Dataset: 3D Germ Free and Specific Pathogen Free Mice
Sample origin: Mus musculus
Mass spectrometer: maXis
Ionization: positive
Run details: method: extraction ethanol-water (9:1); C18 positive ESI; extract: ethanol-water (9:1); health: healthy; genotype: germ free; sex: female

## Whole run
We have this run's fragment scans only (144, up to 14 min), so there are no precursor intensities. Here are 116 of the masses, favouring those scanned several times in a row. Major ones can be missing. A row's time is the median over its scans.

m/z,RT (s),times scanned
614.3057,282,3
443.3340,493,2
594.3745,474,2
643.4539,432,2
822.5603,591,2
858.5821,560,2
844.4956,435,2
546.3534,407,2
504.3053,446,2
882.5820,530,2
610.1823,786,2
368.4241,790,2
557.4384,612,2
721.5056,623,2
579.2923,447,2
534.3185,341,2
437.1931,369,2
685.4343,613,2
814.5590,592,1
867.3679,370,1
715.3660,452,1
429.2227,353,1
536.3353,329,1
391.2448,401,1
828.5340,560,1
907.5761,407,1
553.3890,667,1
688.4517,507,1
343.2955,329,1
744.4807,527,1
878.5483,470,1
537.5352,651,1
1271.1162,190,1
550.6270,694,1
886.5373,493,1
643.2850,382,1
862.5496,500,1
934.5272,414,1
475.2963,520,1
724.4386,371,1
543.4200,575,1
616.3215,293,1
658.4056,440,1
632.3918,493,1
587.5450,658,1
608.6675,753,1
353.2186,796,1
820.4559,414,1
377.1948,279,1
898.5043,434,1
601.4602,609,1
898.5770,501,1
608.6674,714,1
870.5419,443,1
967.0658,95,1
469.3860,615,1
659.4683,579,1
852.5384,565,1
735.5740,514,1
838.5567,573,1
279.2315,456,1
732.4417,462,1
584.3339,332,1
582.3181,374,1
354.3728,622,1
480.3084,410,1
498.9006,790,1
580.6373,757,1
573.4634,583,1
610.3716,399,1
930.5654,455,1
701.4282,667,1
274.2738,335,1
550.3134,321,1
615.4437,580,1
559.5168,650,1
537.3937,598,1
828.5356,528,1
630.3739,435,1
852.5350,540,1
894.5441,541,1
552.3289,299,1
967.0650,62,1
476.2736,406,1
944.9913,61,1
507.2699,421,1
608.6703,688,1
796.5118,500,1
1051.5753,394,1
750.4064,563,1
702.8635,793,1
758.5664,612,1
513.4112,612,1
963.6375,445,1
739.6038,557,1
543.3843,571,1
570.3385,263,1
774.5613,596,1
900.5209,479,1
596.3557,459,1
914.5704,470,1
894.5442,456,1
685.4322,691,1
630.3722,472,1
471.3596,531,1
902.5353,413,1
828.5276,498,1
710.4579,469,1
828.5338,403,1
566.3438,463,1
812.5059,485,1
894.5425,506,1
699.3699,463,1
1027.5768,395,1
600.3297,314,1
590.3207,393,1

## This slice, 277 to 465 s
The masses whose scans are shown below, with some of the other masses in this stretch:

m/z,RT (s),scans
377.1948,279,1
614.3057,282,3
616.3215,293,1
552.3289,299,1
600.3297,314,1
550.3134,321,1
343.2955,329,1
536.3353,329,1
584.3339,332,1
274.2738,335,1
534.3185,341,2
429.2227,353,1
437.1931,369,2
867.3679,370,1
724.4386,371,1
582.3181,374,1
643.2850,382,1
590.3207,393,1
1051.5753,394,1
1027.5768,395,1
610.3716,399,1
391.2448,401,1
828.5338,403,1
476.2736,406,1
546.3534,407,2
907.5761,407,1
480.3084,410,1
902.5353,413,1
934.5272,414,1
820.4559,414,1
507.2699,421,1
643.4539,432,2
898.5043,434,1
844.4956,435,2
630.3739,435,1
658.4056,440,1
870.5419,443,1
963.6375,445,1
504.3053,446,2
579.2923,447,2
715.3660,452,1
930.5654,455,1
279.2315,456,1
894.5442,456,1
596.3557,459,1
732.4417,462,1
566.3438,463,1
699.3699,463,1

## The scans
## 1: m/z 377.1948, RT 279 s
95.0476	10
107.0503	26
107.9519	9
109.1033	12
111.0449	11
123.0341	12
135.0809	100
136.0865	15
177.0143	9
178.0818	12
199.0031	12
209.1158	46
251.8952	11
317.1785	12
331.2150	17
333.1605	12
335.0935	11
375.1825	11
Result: Likely Bisphenol A bis(2,3-dihydroxypropyl) ether, CC(C)(c1ccc(OCC(O)CO)cc1)c1ccc(OCC(O)CO)cc1 (C21H28O6, [M+H]+).

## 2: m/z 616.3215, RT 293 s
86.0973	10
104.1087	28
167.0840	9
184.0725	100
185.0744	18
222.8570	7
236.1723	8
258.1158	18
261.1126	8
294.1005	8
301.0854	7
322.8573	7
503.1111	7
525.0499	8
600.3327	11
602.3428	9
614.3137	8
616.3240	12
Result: Tentative composition C30H51NO10P+. This scan alone may not settle the call. Estimated probability 0.79.
Peaks: m/z 616.3240 C30H51NO10P+ (precursor); m/z 301.0854 C20H13O3+; m/z 261.1126 C15H17O4+; m/z 167.0840 C6H16O3P+; m/z 86.0973 C5H12N+

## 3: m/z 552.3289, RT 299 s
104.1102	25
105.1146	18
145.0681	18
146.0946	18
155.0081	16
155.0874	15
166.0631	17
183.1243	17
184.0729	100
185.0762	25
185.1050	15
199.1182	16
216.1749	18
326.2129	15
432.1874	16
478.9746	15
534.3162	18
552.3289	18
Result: Tentative composition C26H51NO9P+.

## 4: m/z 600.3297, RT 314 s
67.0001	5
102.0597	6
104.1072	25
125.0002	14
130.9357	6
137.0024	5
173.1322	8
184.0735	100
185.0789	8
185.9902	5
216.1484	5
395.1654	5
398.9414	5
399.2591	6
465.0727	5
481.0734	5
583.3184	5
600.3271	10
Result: Ion formula C30H51NO9P+; adduct and structure open. Estimated probability 0.92.
Peaks: m/z 600.3271 C30H51NO9P+ (precursor); m/z 173.1322 C13H17+; m/z 125.0002 C2H6O4P+; m/z 104.1072 C5H14NO+

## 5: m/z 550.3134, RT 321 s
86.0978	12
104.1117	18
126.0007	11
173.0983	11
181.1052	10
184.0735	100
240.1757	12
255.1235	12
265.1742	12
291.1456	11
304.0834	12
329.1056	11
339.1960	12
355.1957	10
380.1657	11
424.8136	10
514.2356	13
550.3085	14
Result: Tentative composition C26H49NO9P+. This scan alone may not settle the call.

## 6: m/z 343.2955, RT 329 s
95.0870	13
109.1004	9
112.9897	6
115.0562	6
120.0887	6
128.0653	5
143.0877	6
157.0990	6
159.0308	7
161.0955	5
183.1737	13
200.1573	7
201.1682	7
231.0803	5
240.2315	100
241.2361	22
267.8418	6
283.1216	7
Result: Ion formula C19H39N2O3+; adduct and structure open. Estimated probability 0.98.
Peaks: m/z 240.2315 C15H30NO+; m/z 183.1737 C12H23O+; m/z 161.0955 C11H13O+; m/z 109.1004 C8H13+

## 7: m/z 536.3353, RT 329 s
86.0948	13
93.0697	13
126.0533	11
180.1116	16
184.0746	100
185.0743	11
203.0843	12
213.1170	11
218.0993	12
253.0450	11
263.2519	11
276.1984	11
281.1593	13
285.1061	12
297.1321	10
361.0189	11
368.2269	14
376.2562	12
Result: Tentative composition C26H51NO8P+. This scan alone may not settle the call.

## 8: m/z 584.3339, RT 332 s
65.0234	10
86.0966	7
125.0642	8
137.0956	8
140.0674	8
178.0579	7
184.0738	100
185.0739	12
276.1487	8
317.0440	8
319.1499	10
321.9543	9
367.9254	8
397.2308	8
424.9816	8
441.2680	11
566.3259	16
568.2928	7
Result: Ion formula C30H51NO8P+; adduct and structure open. Estimated probability 0.92.
Peaks: m/z 566.3259 C30H49NO7P+ loss of H2O; m/z 137.0956 C9H13O+; m/z 86.0966 C5H12N+; m/z 65.0234 CH5O3+

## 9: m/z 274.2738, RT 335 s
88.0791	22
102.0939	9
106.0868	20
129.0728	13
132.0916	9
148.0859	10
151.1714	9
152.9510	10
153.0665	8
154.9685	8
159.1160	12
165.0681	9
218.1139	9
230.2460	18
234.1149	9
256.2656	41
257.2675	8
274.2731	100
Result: Ion formula C16H36NO2+; adduct and structure open.

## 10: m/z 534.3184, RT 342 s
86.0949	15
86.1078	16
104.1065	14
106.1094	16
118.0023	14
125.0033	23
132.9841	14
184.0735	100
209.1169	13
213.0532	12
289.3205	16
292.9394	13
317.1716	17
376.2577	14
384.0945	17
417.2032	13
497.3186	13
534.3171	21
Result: Ion formula C26H49NO8P+; adduct and structure open.

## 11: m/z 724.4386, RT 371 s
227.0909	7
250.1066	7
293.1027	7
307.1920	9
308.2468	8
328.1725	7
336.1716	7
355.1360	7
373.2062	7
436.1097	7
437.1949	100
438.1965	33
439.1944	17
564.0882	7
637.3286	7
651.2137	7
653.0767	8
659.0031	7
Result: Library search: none. Formula candidates: C35H67NO12P+, score 0.13.

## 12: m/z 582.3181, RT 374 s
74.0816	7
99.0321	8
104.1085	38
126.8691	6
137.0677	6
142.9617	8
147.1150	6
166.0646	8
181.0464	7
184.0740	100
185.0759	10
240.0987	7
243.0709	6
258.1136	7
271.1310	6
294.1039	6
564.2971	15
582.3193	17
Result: A weak lead: PC 22:5;O, C30H50NO9P, [M+H-H2O]+. Estimated probability 0.57.
Peaks: m/z 582.3193 C30H49NO8P+ (precursor); m/z 271.1310 C10H24O6P+; m/z 258.1136 C15H16NO3+; m/z 240.0987 C8H19NO5P+; m/z 166.0646 C12H8N+

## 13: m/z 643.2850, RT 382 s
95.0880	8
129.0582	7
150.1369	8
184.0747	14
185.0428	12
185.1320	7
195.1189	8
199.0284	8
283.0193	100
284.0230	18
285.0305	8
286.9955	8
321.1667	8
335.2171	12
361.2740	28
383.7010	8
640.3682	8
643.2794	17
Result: A weak lead: LPI 20:4, C29H49O12P, [M+Na]+. Estimated probability 0.57.
Peaks: m/z 643.2794 C29H49NaO12P+ (precursor); m/z 361.2740 C23H37O3+; m/z 321.1667 C16H26NaO5+; m/z 283.0193 C6H13NaO9P+; m/z 185.1320 C14H17+; m/z 185.0428 C6H10NaO5+

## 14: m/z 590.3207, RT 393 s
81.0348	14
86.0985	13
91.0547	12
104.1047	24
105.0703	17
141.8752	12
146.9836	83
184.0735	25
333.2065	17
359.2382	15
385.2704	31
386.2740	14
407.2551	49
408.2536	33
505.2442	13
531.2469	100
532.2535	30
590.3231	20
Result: A weak lead: LPC 22:6, C30H50NO7P, [M+Na]+. Estimated probability 0.61.
Peaks: m/z 590.3231 C30H50NNaO7P+ (precursor); m/z 532.2535 C27H42NaO7P+•; m/z 531.2469 C27H41NaO7P+ loss of C3H9N; m/z 333.2065 C20H29O4+; m/z 146.9836 C4H4O4P+; m/z 105.0703 C8H9+; m/z 91.0547 C7H7+

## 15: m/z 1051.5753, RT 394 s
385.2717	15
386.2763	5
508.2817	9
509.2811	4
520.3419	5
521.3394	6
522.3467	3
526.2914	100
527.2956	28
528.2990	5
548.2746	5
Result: Tentative composition C54H89N2O14P2+. Another ion of the same compound would help confirm this. Some main peaks are unassigned, so the spectrum may be mixed.

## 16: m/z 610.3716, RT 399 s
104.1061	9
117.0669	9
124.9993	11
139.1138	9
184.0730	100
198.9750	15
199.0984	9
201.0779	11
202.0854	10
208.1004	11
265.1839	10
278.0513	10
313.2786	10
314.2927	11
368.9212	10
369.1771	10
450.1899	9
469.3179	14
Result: A weak lead: PC 21:1;O2, C29H56NO10P, [M+H]+. Estimated probability 0.64.
Peaks: m/z 469.3179 C26H45O7+; m/z 265.1839 C19H23N+•; m/z 202.0854 C12H12NO2+; m/z 201.0779 C12H11NO2+•; m/z 124.9993 C2H6O4P+; m/z 104.1061 C5H14NO+

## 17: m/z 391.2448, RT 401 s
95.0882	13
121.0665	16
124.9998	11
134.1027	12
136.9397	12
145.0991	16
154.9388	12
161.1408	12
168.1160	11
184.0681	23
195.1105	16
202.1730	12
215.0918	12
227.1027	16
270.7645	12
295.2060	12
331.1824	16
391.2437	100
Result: Tentative composition C21H36NaO5+. This scan alone may not settle the call. Some main peaks are unassigned, so the spectrum may be mixed.

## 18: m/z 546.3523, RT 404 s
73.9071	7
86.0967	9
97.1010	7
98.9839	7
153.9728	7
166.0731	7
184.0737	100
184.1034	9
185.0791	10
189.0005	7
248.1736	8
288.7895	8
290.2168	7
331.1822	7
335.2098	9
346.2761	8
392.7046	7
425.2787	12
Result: lysophosphatidylcholine; LPC 20:3; C28H52NO7P; [M+H]+.
Peaks: m/z 346.2761 C22H36NO2+; m/z 98.9839 H4O4P+; m/z 97.1010 C7H13+; m/z 86.0967 C5H12N+

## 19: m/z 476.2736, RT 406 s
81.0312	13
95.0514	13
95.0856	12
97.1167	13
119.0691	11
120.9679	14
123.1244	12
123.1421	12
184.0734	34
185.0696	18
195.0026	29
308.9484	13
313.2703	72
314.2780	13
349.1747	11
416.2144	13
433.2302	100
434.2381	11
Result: A weak lead: LPE 16:0, C21H44NO7P, [M+Na]+. Estimated probability 0.56.
Peaks: m/z 433.2302 C19H39NaO7P+ loss of C2H5N; m/z 349.1747 C14H31NaO6P+; m/z 195.0026 C3H9NaO6P+; m/z 120.9679 C2H2O4P+; m/z 95.0856 C7H11+; m/z 81.0312 C3H6NaO+

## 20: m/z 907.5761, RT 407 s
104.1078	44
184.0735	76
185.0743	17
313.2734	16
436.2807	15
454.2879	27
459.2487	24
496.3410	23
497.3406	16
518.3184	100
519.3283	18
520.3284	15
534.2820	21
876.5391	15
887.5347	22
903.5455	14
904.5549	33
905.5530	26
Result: Appears at about the same time as scan 19, and the two masses fit one molecule, C21H44NO7P, as [M+Na]+ there and [2M+H]+ here. So this ion is probably C42H89N2O14P2+.
Peaks: m/z 876.5391 C41H84NO14P2+ loss of CH5N; m/z 436.2807 C21H43NO6P+; m/z 313.2734 C19H37O3+; m/z 104.1078 C5H14NO+

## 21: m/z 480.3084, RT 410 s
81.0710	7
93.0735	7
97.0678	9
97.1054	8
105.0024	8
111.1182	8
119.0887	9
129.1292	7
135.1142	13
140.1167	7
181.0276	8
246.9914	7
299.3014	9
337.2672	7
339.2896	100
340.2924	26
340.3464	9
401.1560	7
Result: Ion formula C23H47NO7P+; adduct and structure open. Estimated probability 0.97.
Peaks: m/z 339.2896 C21H39O3+

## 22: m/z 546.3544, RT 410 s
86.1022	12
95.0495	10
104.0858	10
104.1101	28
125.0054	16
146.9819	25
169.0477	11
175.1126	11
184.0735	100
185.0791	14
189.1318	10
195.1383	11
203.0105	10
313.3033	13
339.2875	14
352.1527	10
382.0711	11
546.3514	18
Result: Ion formula C28H53NO7P+; adduct and structure open. Estimated probability 0.96.
Peaks: m/z 546.3514 C28H53NO7P+ (precursor); m/z 352.1527 C14H27NO7P+; m/z 339.2875 C21H39O3+; m/z 203.0105 C7H8O5P+; m/z 195.1383 C12H19O2+; m/z 175.1126 C12H15O+; m/z 95.0495 C6H7O+

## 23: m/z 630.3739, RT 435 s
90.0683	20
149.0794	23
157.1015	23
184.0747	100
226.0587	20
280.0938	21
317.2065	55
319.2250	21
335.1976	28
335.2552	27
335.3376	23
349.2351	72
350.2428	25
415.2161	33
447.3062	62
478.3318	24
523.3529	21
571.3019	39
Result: Tentative composition C30H58NNaO9P+. Another ion of the same compound would help confirm this. Estimated probability 0.67.
Peaks: m/z 571.3019 C27H49NaO9P+ loss of C3H9N; m/z 523.3529 C28H53NaO5P+; m/z 447.3062 C25H44NaO5+; m/z 349.2351 C19H34NaO4+; m/z 335.2552 C19H36NaO3+; m/z 157.1015 C12H13+

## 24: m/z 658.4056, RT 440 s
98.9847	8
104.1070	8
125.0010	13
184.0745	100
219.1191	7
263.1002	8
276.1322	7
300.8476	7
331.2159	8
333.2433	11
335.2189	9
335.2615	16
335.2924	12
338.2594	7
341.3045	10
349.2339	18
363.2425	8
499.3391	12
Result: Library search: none. No formula scored well. Small ions: 104.1070 C5H14NO+.

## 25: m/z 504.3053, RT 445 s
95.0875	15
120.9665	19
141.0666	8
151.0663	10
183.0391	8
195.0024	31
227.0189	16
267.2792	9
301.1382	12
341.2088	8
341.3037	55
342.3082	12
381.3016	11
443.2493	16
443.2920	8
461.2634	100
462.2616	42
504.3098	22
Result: Probably LPE 18:0, C23H48NO7P, as [M+Na]+. Estimated probability 0.74.
Peaks: m/z 504.3098 C23H48NNaO7P+ (precursor); m/z 462.2616 C20H42NNaO7P+ loss of C3H6; m/z 461.2634 C21H43NaO7P+ loss of C2H5N; m/z 443.2920 C22H45NaO5P+ loss of CH3NO2; m/z 341.3037 C21H41O3+; m/z 195.0024 C3H9NaO6P+

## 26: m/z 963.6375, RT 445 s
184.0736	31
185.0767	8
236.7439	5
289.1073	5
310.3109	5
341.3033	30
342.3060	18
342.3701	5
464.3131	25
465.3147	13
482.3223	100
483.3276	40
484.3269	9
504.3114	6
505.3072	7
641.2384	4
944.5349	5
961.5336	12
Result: Elutes with scan 25, and together they fit one molecule, C23H48NO7P, as [M+Na]+ there and [2M+H]+ here. The ion is then C46H97N2O14P2+.
Peaks: m/z 341.3033 C21H41O3+; m/z 310.3109 C20H40NO+

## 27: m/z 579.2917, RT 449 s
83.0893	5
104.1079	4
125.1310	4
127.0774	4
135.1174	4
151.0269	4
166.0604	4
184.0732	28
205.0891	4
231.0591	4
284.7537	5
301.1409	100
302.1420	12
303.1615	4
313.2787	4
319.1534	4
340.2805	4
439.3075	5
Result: Tentative composition C32H44NaO8+. Estimated probability 0.80.
Peaks: m/z 301.1409 C16H22NaO4+; m/z 135.1174 C10H15+

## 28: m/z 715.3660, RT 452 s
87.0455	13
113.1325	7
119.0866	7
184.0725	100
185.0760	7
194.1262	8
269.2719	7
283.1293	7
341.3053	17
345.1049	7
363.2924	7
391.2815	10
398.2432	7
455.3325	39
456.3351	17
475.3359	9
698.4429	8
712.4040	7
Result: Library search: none. No formula scored well. Small ions: 113.1325 C8H17+.

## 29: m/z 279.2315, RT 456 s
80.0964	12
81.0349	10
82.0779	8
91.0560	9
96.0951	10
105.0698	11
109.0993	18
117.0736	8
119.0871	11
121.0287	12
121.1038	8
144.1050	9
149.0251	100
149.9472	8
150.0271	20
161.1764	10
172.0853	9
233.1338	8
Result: Tentative composition C18H31O2+. Some main peaks are unassigned, so the spectrum may be mixed.

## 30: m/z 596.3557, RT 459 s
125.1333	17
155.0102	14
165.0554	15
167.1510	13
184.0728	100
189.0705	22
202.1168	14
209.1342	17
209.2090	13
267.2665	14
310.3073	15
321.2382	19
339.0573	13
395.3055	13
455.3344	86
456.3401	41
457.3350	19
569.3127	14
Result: Ion formula C28H55NO10P+; adduct and structure open. This scan alone may not settle the call. Estimated probability 0.93.
Peaks: m/z 455.3344 C26H47O6+; m/z 189.0705 C15H9+; m/z 165.0554 C9H9O3+; m/z 155.0102 C3H8O5P+; m/z 125.1333 C9H17+

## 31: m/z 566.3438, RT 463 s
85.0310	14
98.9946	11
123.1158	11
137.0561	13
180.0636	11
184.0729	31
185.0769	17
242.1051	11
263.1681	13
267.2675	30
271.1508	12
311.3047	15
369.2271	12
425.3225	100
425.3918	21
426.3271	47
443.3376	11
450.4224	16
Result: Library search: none. No formula scored well.

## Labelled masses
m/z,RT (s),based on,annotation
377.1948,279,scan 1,"likely Bisphenol A bis(2,3-dihydroxypropyl) ether, C21H28O6 [M+H]+, usually a lab contaminant"
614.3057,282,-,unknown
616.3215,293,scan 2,tentatively C30H51NO10P+
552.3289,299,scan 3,tentatively C26H51NO9P+
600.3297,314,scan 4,C30H51NO9P+
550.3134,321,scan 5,tentatively C26H49NO9P+
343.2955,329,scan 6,C19H39N2O3+
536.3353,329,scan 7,tentatively C26H51NO8P+
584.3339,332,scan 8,C30H51NO8P+
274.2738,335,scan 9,probably C16H36NO2+
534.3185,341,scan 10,probably C26H49NO8P+
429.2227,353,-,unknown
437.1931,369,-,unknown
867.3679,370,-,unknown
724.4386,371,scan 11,unknown
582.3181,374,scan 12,"tentatively PC 22:5;O, C30H50NO9P [M+H-H2O]+"
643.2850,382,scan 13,"tentatively LPI 20:4, C29H49O12P [M+Na]+"
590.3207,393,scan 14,"tentatively LPC 22:6, C30H50NO7P [M+Na]+"
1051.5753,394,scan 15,tentatively C54H89N2O14P2+ (the spectrum may be mixed)
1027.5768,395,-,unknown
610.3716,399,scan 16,"tentatively PC 21:1;O2, C29H56NO10P [M+H]+"
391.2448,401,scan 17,tentatively C21H36NaO5+ (the spectrum may be mixed)
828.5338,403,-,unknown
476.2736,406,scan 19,"tentatively LPE 16:0, C21H44NO7P [M+Na]+"
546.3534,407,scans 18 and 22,"LPC 20:3, C28H52NO7P [M+H]+"
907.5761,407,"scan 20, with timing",probably [2M+H]+ of the molecule that gives 476.2736 (tentatively LPE 16:0)
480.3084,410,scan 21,C23H47NO7P+
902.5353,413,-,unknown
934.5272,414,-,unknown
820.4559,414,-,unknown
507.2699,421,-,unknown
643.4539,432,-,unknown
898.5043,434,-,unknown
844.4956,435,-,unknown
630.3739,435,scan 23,tentatively C30H58NNaO9P+
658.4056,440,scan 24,unknown
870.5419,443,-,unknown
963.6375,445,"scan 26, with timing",probably [2M+H]+ of the molecule that gives 504.3053 (likely LPE 18:0)
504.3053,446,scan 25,"likely LPE 18:0, C23H48NO7P [M+Na]+"
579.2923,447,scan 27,tentatively C32H44NaO8+
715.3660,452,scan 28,unknown
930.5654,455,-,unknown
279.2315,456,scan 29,tentatively C18H31O2+ (the spectrum may be mixed)
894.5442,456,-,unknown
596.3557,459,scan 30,probably C28H55NO10P+
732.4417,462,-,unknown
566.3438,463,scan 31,unknown
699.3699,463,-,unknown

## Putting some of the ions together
- At 406 s, 2 masses probably come from one molecule, tentatively LPE 16:0 (C21H44NO7P): 476.2736 [M+Na]+ and 907.5761 [2M+H]+.
- At 446 s, 2 masses probably come from one molecule, likely LPE 18:0 (C23H48NO7P): 504.3053 [M+Na]+ and 963.6375 [2M+H]+.